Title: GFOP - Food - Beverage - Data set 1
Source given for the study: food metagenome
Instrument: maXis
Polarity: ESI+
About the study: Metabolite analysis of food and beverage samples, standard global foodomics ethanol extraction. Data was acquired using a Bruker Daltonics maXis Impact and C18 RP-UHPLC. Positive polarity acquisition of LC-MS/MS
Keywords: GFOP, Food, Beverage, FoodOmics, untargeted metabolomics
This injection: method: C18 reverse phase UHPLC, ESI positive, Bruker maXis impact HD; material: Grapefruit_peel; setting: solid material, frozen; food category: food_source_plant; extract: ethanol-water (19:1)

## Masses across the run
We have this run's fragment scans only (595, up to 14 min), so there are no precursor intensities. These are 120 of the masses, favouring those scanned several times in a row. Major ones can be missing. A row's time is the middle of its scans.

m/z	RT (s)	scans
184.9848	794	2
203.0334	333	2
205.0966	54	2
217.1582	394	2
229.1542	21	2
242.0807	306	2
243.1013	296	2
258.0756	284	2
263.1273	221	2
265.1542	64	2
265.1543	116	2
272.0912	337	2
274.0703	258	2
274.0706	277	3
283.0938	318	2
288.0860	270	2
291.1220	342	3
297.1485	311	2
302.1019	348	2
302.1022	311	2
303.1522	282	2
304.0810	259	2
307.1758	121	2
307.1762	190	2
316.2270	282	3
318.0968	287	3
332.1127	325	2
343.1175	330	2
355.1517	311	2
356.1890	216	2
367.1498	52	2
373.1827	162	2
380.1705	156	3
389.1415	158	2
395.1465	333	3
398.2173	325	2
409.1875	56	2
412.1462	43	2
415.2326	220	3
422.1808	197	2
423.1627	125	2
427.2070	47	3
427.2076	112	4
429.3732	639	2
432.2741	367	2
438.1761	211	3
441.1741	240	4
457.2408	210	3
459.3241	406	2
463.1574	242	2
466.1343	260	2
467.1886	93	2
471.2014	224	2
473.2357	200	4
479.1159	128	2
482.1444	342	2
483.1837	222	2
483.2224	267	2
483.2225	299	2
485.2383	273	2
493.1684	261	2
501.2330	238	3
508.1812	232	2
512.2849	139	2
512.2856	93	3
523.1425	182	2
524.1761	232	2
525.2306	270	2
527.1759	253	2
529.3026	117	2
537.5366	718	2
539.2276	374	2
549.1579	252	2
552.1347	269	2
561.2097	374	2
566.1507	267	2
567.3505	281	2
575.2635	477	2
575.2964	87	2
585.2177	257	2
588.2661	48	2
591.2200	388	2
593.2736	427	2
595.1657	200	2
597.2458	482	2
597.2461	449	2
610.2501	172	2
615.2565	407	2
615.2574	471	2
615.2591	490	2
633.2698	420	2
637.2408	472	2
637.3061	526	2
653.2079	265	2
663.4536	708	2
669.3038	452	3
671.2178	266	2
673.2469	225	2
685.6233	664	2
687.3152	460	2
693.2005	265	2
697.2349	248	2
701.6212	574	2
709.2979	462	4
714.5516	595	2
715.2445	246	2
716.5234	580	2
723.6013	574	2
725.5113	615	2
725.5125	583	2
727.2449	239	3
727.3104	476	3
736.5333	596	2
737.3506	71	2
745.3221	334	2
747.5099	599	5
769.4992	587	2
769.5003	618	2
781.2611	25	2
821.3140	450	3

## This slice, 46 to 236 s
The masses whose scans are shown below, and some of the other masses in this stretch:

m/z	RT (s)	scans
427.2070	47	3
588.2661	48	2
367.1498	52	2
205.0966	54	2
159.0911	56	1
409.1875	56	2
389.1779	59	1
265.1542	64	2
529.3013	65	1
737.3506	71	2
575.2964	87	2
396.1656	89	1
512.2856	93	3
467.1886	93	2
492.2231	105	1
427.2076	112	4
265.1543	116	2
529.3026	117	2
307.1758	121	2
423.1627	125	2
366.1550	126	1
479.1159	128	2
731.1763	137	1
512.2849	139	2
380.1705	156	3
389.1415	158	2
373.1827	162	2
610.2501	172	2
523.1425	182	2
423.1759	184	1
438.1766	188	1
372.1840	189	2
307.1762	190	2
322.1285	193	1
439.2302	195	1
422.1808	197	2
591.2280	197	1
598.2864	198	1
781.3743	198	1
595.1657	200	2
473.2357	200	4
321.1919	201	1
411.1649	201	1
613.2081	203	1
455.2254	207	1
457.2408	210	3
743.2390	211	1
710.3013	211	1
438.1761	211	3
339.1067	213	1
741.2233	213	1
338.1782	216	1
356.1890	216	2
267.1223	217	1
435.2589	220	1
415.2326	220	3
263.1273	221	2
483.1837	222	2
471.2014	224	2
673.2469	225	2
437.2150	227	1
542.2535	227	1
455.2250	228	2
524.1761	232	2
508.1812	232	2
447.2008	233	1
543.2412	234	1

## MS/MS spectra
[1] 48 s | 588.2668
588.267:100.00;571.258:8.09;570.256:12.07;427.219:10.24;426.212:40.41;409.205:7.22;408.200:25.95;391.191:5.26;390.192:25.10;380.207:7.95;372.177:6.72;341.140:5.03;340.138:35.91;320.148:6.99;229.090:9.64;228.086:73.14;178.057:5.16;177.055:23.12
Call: Precursor loses H2O to 570.256, C6H10O5 to 426.212.

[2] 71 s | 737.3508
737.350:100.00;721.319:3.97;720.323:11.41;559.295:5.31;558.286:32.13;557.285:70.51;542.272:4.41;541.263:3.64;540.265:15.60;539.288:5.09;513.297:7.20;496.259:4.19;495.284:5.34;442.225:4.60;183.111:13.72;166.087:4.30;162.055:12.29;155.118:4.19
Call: Tentative formulas, best first: C36H53N2O14+ 0.22. Precursor loses NH3 to 720.323, C6H12O6 to 557.285.

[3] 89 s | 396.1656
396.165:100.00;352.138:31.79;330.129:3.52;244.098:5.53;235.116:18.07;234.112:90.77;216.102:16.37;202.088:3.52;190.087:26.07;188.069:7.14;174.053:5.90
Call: C19H26NO8+; most likely C19H25NO8 as [M+H]+. No structure assigned.
Annotated peaks:
  396.165: precursor
  352.138: C17H22NO7+ (loss of C2H4O)
  244.098: C14H14NO3+
  234.112: C13H16NO3+
  216.102: C13H14NO2+
  190.087: C11H12NO2+
  188.069: C11H10NO2+

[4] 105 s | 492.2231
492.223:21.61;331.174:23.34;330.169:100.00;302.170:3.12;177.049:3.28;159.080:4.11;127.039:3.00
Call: Best ion formula, uncertain: C25H34NO9+.
Annotated peaks:
  492.223: precursor
  330.169: C19H24NO4+
  159.080: C11H11O+

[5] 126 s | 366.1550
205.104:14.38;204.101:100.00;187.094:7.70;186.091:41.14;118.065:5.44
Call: C18H24NO7+; most likely C18H23NO7 as [M+H]+. No structure assigned.
Chance of each structure for C18H23NO7 [M+H]+:
  O=C(CCCc1c[nH]c2ccccc12)OC1OC(CO)C(O)C(O)C1O (18%)
  OCC1OC(OCCNc2cc(O)cc3ccccc23)C(O)C(O)C1O (in silico) (5%)
  other (77%)
Annotated peaks:
  204.101: C12H14NO2+
  186.091: C12H12NO+
  118.065: C8H8N+

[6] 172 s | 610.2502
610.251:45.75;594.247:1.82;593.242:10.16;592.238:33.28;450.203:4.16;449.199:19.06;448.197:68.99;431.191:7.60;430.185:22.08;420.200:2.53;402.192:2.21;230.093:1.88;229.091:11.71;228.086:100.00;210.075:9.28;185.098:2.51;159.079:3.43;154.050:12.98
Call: C29H40NO13+; most likely C29H39NO13 as [M+H]+. No structure assigned.
Annotated peaks:
  610.251: precursor
  592.238: C29H38NO12+ (loss of H2O)
  448.197: C23H30NO8+
  430.185: C23H28NO7+
  228.086: C10H14NO5+
  210.075: C10H12NO4+
  154.050: C7H8NO3+

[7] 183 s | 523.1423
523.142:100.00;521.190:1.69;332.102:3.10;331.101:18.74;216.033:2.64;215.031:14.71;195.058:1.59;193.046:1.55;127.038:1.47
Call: Likely COc1cc2ccc(=O)oc2cc1OC1OC(COC2OC(C)C(O)C(O)C2O)C(O)C(O)C1O or a close isomer (C22H28O13, [M+Na]+).
Annotated peaks:
  523.142: precursor
  215.031: C10H8NaO4+
  193.046: C8H10NaO4+
  127.038: C6H7O3+

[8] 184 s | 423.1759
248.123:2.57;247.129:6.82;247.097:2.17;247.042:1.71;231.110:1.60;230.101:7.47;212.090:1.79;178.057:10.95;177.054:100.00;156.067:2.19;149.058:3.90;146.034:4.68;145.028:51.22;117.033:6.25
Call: C20H27N2O8+; most likely C20H26N2O8 as [M+H]+. No structure assigned.
Chance of each structure for C20H26N2O8 [M+H]+:
  COc1cc(C=CC(=O)NC(CCC(=O)NC(C(=O)O)C(C)C)C(=O)O)ccc1O (in silico) (14%)
  other (86%)
Annotated peaks:
  247.129: C10H19N2O5+
  230.101: C10H16NO5+
  177.054: C10H9O3+
  145.028: C9H5O2+
  117.033: C8H5O+

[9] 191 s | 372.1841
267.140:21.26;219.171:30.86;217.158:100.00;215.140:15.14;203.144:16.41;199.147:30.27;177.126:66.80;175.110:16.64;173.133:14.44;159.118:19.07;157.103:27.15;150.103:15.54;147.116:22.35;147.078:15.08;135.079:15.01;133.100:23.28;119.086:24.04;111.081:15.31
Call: Best ion formula, uncertain: C18H30NO5S+.
Annotated peaks:
  267.140: C15H23O2S+
  217.158: C15H21O+
  203.144: C14H19O+
  199.147: C15H19+
  177.126: C12H17O+
  150.103: C10H14O+•
  147.116: C11H15+
  133.100: C10H13+
  119.086: C9H11+
  111.081: C7H11O+

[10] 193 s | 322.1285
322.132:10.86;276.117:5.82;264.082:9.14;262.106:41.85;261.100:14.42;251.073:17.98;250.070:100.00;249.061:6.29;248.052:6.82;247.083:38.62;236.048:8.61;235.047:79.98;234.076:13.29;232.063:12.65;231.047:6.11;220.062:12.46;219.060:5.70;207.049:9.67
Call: C16H20NO6+; most likely C16H19NO6 as [M+H]+. No structure assigned.
Annotated peaks:
  262.106: C14H16NO4+ (loss of C2H4O2)
  261.100: C14H15NO4+•
  250.070: C12H12NO5+ (loss of C4H8O)
  247.083: C13H13NO4+•
  235.047: C11H9NO5+•
  234.076: C12H12NO4+ (loss of C4H8O2)

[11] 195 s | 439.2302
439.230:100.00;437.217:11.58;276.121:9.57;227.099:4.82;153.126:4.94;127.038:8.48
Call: C21H36NaO8+; most likely C21H36O8 as [M+Na]+. No structure assigned. This ion alone may not settle the call.
Annotated peaks:
  439.230: precursor
  153.126: C10H17O+
  127.038: C6H7O3+

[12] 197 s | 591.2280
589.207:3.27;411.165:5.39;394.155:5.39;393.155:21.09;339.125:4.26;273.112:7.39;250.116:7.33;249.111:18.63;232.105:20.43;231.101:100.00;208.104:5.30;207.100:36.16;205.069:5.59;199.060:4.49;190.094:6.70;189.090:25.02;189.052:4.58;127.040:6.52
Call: Best ion formula, uncertain: C26H39O15+.
Annotated peaks:
  411.165: C20H27O9+
  393.155: C20H25O8+
  273.112: C16H17O4+
  249.111: C14H17O4+
  231.101: C14H15O3+
  207.100: C12H15O3+
  199.060: C9H11O5+
  189.090: C12H13O2+
  127.040: C6H7O3+

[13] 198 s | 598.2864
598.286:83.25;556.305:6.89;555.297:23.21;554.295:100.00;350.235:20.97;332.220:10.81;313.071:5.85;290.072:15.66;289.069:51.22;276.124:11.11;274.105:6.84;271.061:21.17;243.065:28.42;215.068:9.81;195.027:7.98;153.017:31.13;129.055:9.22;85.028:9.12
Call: Precursor loses CO2 to 554.295. Low-mass fragments fit 129.055 C6H9O3+, 85.028 C4H5O2+.

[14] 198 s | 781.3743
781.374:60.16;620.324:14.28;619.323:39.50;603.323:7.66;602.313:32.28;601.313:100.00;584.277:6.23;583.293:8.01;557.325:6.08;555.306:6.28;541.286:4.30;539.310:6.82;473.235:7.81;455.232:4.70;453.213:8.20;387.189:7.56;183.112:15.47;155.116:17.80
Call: Precursor loses C6H10O5 to 619.323, C6H12O6 to 601.313.

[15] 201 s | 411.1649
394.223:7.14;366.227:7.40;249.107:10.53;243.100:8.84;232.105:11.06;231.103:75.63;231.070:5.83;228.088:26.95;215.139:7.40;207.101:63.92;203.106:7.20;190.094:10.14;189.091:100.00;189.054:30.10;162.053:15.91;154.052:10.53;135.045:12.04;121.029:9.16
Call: Best ion formula, uncertain: C18H28NaO9+. A better scan would help confirm this.
Annotated peaks:
  249.107: C12H18NaO4+
  231.070: C6H15O9+
  215.139: C13H20NaO+
  207.101: C12H15O3+
  203.106: C13H15O2+
  189.091: C12H13O2+
  189.054: C11H9O3+
  135.045: C8H7O2+
  121.029: C7H5O2+

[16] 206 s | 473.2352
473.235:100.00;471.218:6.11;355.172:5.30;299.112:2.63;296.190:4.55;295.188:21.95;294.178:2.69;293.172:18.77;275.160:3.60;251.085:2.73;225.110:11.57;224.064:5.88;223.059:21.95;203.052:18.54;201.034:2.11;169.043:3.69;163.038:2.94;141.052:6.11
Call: Precursor loses C6H12O6 to 293.172.

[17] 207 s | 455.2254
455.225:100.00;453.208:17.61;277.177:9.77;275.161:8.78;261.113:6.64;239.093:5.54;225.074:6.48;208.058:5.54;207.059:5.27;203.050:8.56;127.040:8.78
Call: Composition C21H36NaO9+; not identified further. A better scan would help confirm this.

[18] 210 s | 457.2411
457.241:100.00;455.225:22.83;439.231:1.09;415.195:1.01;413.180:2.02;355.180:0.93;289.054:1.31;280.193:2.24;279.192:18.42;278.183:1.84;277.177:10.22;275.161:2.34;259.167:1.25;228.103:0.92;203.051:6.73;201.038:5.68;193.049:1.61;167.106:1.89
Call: C21H38NaO9+; most likely C21H38O9 as [M+Na]+. No structure assigned.
Annotated peaks:
  457.241: precursor
  439.231: C21H36NaO8+ (loss of H2O)
  413.180: C18H30NaO9+ (loss of C3H8)
  279.192: C15H28NaO3+
  277.177: C15H26NaO3+
  275.161: C15H24NaO3+
  259.167: C15H24NaO2+
  203.051: C6H12NaO6+
  193.049: C10H9O4+
  167.106: C10H15O2+

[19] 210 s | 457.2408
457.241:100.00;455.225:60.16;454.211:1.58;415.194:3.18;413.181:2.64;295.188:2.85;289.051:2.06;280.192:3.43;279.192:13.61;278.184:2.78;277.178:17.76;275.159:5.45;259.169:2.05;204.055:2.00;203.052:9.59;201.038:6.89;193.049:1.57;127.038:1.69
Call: C21H38NaO9+; most likely C21H38O9 as [M+Na]+. No structure assigned.

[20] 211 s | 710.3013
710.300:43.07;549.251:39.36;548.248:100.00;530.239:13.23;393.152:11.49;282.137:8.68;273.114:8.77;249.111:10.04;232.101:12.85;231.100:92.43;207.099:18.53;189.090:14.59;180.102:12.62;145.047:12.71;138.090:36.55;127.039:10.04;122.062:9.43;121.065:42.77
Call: Precursor loses C6H10O5 to 548.248, C6H12O6 to 530.239. Low-mass fragments fit 127.039 C6H7O3+, 121.065 C8H9O+.

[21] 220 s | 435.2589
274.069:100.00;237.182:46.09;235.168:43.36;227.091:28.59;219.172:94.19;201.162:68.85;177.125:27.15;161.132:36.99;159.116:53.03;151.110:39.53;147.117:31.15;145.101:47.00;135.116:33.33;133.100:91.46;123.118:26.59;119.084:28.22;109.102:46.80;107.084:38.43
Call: C21H39O9+; most likely C21H38O9 as [M+H]+. No structure assigned.

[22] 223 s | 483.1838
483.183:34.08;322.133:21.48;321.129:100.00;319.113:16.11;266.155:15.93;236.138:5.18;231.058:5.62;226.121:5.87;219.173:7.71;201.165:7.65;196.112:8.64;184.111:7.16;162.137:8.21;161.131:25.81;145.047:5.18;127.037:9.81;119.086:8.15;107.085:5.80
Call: C21H32NaO11+; most likely C21H32O11 as [M+Na]+. No structure assigned. A better scan would help confirm this.
Annotated peaks:
  483.183: precursor
  321.129: C15H22NaO6+
  319.113: C15H20NaO6+
  219.173: C15H23O+
  161.131: C12H17+
  145.047: C4H10NaO4+
  119.086: C9H11+
  107.085: C8H11+

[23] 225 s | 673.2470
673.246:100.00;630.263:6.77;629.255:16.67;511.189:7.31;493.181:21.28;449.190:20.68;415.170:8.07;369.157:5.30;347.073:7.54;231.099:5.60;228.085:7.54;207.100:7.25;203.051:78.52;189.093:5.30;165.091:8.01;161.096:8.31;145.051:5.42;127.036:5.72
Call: Tentatively CC1(C)OC2CC(=O)OCC23C1CC(=O)C1(C)C3CCC(C)(C(OC2OC(CO)C(O)C(O)C2O)c2ccoc2)C12OC2C(=O)O or a related isomer (C32H42O14, [M+Na]+). Likely class: Prenol lipids.
Annotated peaks:
  673.246: precursor
  629.255: C31H42NaO12+ (loss of CO2)
  493.181: C26H30NaO8+
  449.190: C25H30NaO6+
  415.170: C21H28NaO7+
  347.073: C15H16NaO8+
  231.099: C12H16NaO3+
  207.100: C12H15O3+
  203.051: C6H12NaO6+
  165.091: C10H13O2+
  161.096: C11H13O+
  127.036: C4H8NaO3+

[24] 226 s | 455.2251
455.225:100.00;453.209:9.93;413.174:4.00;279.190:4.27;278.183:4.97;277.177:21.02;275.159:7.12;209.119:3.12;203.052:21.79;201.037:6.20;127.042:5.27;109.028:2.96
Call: C21H36NaO9+; most likely C21H36O9 as [M+Na]+. No structure assigned.
Annotated peaks:
  455.225: precursor
  279.190: C15H28NaO3+
  277.177: C15H26NaO3+
  203.052: C6H12NaO6+
  201.037: C6H10NaO6+
  109.028: C6H5O2+

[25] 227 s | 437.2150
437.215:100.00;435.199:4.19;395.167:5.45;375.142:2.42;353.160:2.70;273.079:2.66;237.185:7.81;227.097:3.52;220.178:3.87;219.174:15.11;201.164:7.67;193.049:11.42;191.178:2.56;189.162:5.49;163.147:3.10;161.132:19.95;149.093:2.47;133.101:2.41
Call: Best ion formula, uncertain: C21H34NaO8+. This ion alone may not settle the call.
Annotated peaks:
  437.215: precursor
  395.167: C18H28NaO8+ (loss of C3H6)
  353.160: C18H25O7+
  237.185: C15H25O2+
  219.174: C15H23O+
  201.164: C15H21+
  193.049: C10H9O4+
  191.178: C14H23+
  189.162: C14H21+
  163.147: C12H19+
  161.132: C12H17+
  149.093: C8H14NaO+
  133.101: C10H13+

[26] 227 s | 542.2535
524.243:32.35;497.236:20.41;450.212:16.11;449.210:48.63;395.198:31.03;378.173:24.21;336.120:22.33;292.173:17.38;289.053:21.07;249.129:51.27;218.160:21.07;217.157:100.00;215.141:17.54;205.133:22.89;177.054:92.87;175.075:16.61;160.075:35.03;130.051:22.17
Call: C25H40N3O8S+; most likely C25H39N3O8S as [M+H]+. No structure assigned. Likely class: Carboxylic acids and derivatives.
Annotated peaks:
  524.243: C25H38N3O7S+ (loss of H2O)
  449.210: C23H33N2O5S+ (loss of C2H7NO3)
  378.173: C20H28NO4S+
  249.129: C15H21OS+
  217.157: C15H21O+
  205.133: C12H17N2O+
  177.054: C10H9O3+
  175.075: C11H11O2+
  160.075: C10H10NO+
  130.051: C5H8NO3+

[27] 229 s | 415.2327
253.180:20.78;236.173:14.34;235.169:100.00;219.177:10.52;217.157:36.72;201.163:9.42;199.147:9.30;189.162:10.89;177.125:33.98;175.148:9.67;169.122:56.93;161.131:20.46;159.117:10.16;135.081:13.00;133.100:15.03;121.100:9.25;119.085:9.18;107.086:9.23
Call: C21H35O8+; most likely C21H34O8 as [M+H]+. No structure assigned.
Annotated peaks:
  253.180: C15H25O3+
  235.169: C15H23O2+
  217.157: C15H21O+
  201.163: C15H21+
  199.147: C15H19+
  175.148: C13H19+
  169.122: C10H17O2+
  161.131: C12H17+
  159.117: C12H15+
  133.100: C10H13+
  119.085: C9H11+
  107.086: C8H11+

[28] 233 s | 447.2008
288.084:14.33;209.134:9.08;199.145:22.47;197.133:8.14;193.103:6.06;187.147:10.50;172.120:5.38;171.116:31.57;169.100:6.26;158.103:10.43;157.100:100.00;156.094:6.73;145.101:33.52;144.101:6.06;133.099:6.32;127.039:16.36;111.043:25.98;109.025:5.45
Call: Best ion formula, uncertain: C24H31O8+.
Annotated peaks:
  288.084: C12H16O8+•
  197.133: C15H17+
  187.147: C14H19+
  171.116: C13H15+
  169.100: C13H13+
  157.100: C12H13+
  145.101: C11H13+
  127.039: C6H7O3+
  111.043: C6H7O2+

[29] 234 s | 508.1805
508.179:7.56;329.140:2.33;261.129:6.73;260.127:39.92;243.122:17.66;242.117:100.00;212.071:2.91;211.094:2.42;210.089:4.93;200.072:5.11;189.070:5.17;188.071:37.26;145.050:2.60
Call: Composition C24H30NO11+; not identified further.
Annotated peaks:
  508.179: precursor
  260.127: C15H18NO3+
  242.117: C15H16NO2+
  189.070: C15H9+
  188.071: C11H10NO2+

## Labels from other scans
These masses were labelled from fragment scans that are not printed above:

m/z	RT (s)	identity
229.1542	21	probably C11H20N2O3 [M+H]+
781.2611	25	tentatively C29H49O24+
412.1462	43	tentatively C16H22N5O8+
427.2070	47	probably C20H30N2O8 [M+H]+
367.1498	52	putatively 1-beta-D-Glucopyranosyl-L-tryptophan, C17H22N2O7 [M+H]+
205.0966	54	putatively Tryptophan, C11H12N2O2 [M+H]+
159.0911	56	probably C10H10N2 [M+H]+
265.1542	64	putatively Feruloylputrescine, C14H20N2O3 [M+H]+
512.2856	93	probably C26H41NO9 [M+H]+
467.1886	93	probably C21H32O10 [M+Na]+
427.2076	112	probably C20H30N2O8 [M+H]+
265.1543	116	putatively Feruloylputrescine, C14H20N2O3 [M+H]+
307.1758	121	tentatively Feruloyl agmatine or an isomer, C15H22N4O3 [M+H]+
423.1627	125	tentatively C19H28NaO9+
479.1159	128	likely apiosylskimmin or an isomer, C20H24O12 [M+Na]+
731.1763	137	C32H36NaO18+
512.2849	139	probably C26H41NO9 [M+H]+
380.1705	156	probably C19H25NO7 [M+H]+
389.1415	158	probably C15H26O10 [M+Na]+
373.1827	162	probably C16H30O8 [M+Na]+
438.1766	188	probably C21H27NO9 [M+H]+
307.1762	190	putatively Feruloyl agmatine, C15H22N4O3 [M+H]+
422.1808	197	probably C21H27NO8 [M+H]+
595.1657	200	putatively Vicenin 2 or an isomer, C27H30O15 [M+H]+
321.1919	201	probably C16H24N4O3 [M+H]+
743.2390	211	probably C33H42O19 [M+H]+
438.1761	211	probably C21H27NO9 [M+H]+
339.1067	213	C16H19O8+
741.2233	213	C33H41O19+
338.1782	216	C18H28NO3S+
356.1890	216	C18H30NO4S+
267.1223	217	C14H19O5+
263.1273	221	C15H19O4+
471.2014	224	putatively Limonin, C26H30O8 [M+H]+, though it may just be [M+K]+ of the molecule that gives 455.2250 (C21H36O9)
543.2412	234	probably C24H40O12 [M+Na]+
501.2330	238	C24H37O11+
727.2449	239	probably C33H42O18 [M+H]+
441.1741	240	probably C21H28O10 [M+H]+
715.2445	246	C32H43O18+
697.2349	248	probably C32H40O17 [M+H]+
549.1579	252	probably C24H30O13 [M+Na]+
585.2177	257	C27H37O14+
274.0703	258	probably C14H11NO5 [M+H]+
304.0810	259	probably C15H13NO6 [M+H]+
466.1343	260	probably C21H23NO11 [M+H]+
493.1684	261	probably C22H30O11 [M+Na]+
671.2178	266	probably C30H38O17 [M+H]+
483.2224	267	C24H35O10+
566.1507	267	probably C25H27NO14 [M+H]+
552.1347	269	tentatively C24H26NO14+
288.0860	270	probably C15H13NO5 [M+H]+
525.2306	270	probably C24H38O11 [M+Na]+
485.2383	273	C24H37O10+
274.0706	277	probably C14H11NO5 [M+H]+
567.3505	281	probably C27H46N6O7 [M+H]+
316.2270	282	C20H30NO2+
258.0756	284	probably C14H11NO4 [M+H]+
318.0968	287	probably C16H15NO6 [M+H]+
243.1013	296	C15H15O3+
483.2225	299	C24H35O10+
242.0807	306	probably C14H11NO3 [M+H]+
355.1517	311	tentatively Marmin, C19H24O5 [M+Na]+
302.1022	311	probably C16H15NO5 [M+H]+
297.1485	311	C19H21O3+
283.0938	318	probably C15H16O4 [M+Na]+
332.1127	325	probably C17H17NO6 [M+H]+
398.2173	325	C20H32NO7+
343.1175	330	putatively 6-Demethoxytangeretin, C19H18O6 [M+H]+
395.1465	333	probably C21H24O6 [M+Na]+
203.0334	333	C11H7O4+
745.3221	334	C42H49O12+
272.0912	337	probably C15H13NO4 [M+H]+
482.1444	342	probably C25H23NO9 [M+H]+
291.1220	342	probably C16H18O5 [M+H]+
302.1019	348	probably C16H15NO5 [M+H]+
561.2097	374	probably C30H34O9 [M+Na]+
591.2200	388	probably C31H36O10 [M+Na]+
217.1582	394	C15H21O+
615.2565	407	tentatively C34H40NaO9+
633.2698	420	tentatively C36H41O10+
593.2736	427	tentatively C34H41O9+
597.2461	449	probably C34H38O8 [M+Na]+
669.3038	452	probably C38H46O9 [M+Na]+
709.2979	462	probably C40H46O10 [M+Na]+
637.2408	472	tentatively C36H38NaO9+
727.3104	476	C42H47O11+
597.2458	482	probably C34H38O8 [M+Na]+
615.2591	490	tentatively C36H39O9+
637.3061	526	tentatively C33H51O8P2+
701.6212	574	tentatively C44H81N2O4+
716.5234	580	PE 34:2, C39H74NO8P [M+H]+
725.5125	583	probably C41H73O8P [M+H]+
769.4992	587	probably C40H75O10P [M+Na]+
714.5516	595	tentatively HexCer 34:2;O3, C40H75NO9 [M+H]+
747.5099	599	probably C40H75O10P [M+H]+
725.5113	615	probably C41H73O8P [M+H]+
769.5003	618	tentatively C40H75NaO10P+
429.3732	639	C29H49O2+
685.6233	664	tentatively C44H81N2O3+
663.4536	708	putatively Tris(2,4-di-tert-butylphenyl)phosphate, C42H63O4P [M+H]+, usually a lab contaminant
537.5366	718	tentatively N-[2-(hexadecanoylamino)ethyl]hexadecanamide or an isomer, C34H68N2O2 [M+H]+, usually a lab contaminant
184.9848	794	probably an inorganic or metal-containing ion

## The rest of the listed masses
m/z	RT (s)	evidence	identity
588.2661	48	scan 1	unlabelled
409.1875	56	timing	probably [2M+H]+ of the molecule that gives 205.0966 (putatively Tryptophan)
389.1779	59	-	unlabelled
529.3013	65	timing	probably [2M+H]+ of the molecule that gives 265.1542 (putatively Feruloylputrescine)
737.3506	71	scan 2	unlabelled
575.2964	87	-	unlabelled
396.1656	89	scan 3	probably C19H25NO8 [M+H]+
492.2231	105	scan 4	tentatively C25H34NO9+
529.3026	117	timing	probably [2M+H]+ of the molecule that gives 265.1543 (putatively Feruloylputrescine)
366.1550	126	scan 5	probably C18H23NO7 [M+H]+
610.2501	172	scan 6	probably C29H39NO13 [M+H]+
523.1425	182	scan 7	likely COc1cc2ccc(=O)oc2cc1OC1OC(COC2OC(C)C(O)C(O)C2O)C(O)C(O)C1O or an isomer, C22H28O13 [M+Na]+
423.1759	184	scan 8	probably C20H26N2O8 [M+H]+
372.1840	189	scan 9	tentatively C18H30NO5S+
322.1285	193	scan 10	probably C16H19NO6 [M+H]+
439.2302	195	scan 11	probably C21H36O8 [M+Na]+
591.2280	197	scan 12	tentatively C26H39O15+
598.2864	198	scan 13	unlabelled
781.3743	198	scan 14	unlabelled
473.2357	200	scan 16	unlabelled
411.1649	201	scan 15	tentatively C18H28NaO9+
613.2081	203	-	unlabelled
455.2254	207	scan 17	probably C21H36NaO9+
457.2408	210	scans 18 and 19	probably C21H38O9 [M+Na]+
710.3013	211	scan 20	unlabelled
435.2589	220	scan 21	probably C21H38O9 [M+H]+
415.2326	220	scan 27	probably C21H34O8 [M+H]+
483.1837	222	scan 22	probably C21H32O11 [M+Na]+
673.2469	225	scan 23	tentatively CC1(C)OC2CC(=O)OCC23C1CC(=O)C1(C)C3CCC(C)(C(OC2OC(CO)C(O)C(O)C2O)c2ccoc2)C12OC2C(=O)O or an isomer, C32H42O14 [M+Na]+
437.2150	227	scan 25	tentatively C21H34NaO8+
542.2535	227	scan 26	probably C25H39N3O8S [M+H]+
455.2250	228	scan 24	probably C21H36O9 [M+Na]+
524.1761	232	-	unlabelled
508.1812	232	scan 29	C24H30NO11+
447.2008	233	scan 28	tentatively C24H31O8+
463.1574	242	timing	probably [M+Na]+ of the molecule that gives 441.1741 (C21H28O10)
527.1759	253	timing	probably [M+H]+ of the molecule that gives 549.1579 (C24H30O13)
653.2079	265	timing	probably [M+H-H2O]+ of the molecule that gives 671.2178 (C30H38O17)
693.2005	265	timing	probably [M+Na]+ of the molecule that gives 671.2178 (C30H38O17)
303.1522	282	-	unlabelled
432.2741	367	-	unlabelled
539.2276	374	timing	probably [M+H]+ of the molecule that gives 561.2097 (C30H34O9)
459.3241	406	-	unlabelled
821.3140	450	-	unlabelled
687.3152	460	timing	probably [M+H]+ of the molecule that gives 709.2979 (C40H46O10)
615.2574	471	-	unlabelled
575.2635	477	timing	probably [M+H]+ of the molecule that gives 597.2458 (C34H38O8)
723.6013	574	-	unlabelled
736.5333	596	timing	probably [M+Na]+ of the molecule that gives 714.5516 (tentatively HexCer 34:2;O3)

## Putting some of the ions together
- At 54 s, 2 masses probably come from one molecule, putatively Tryptophan (C11H12N2O2): 205.0966 [M+H]+ and 409.1875 [2M+H]+.
- At 64 s, 2 masses probably come from one molecule, putatively Feruloylputrescine (C14H20N2O3): 265.1542 [M+H]+ and 529.3013 [2M+H]+.
- At 116 s, 2 masses probably come from one molecule, putatively Feruloylputrescine (C14H20N2O3): 265.1543 [M+H]+ and 529.3026 [2M+H]+.
- At 240 s, 2 masses probably come from one molecule, C21H28O10: 441.1741 [M+H]+ and 463.1574 [M+Na]+.
- At 252 s, 2 masses probably come from one molecule, C24H30O13: 549.1579 [M+Na]+ and 527.1759 [M+H]+.
- At 266 s, 3 masses probably come from one molecule, C30H38O17: 671.2178 [M+H]+, 693.2005 [M+Na]+ and 653.2079 [M+H-H2O]+.
- At 374 s, 2 masses probably come from one molecule, C30H34O9: 561.2097 [M+Na]+ and 539.2276 [M+H]+.
- At 462 s, 2 masses probably come from one molecule, C40H46O10: 709.2979 [M+Na]+ and 687.3152 [M+H]+.
- At 482 s, 2 masses probably come from one molecule, C34H38O8: 597.2458 [M+Na]+ and 575.2635 [M+H]+.
- At 595 s, 2 masses probably come from one molecule, tentatively HexCer 34:2;O3 (C40H75NO9): 714.5516 [M+H]+ and 736.5333 [M+Na]+.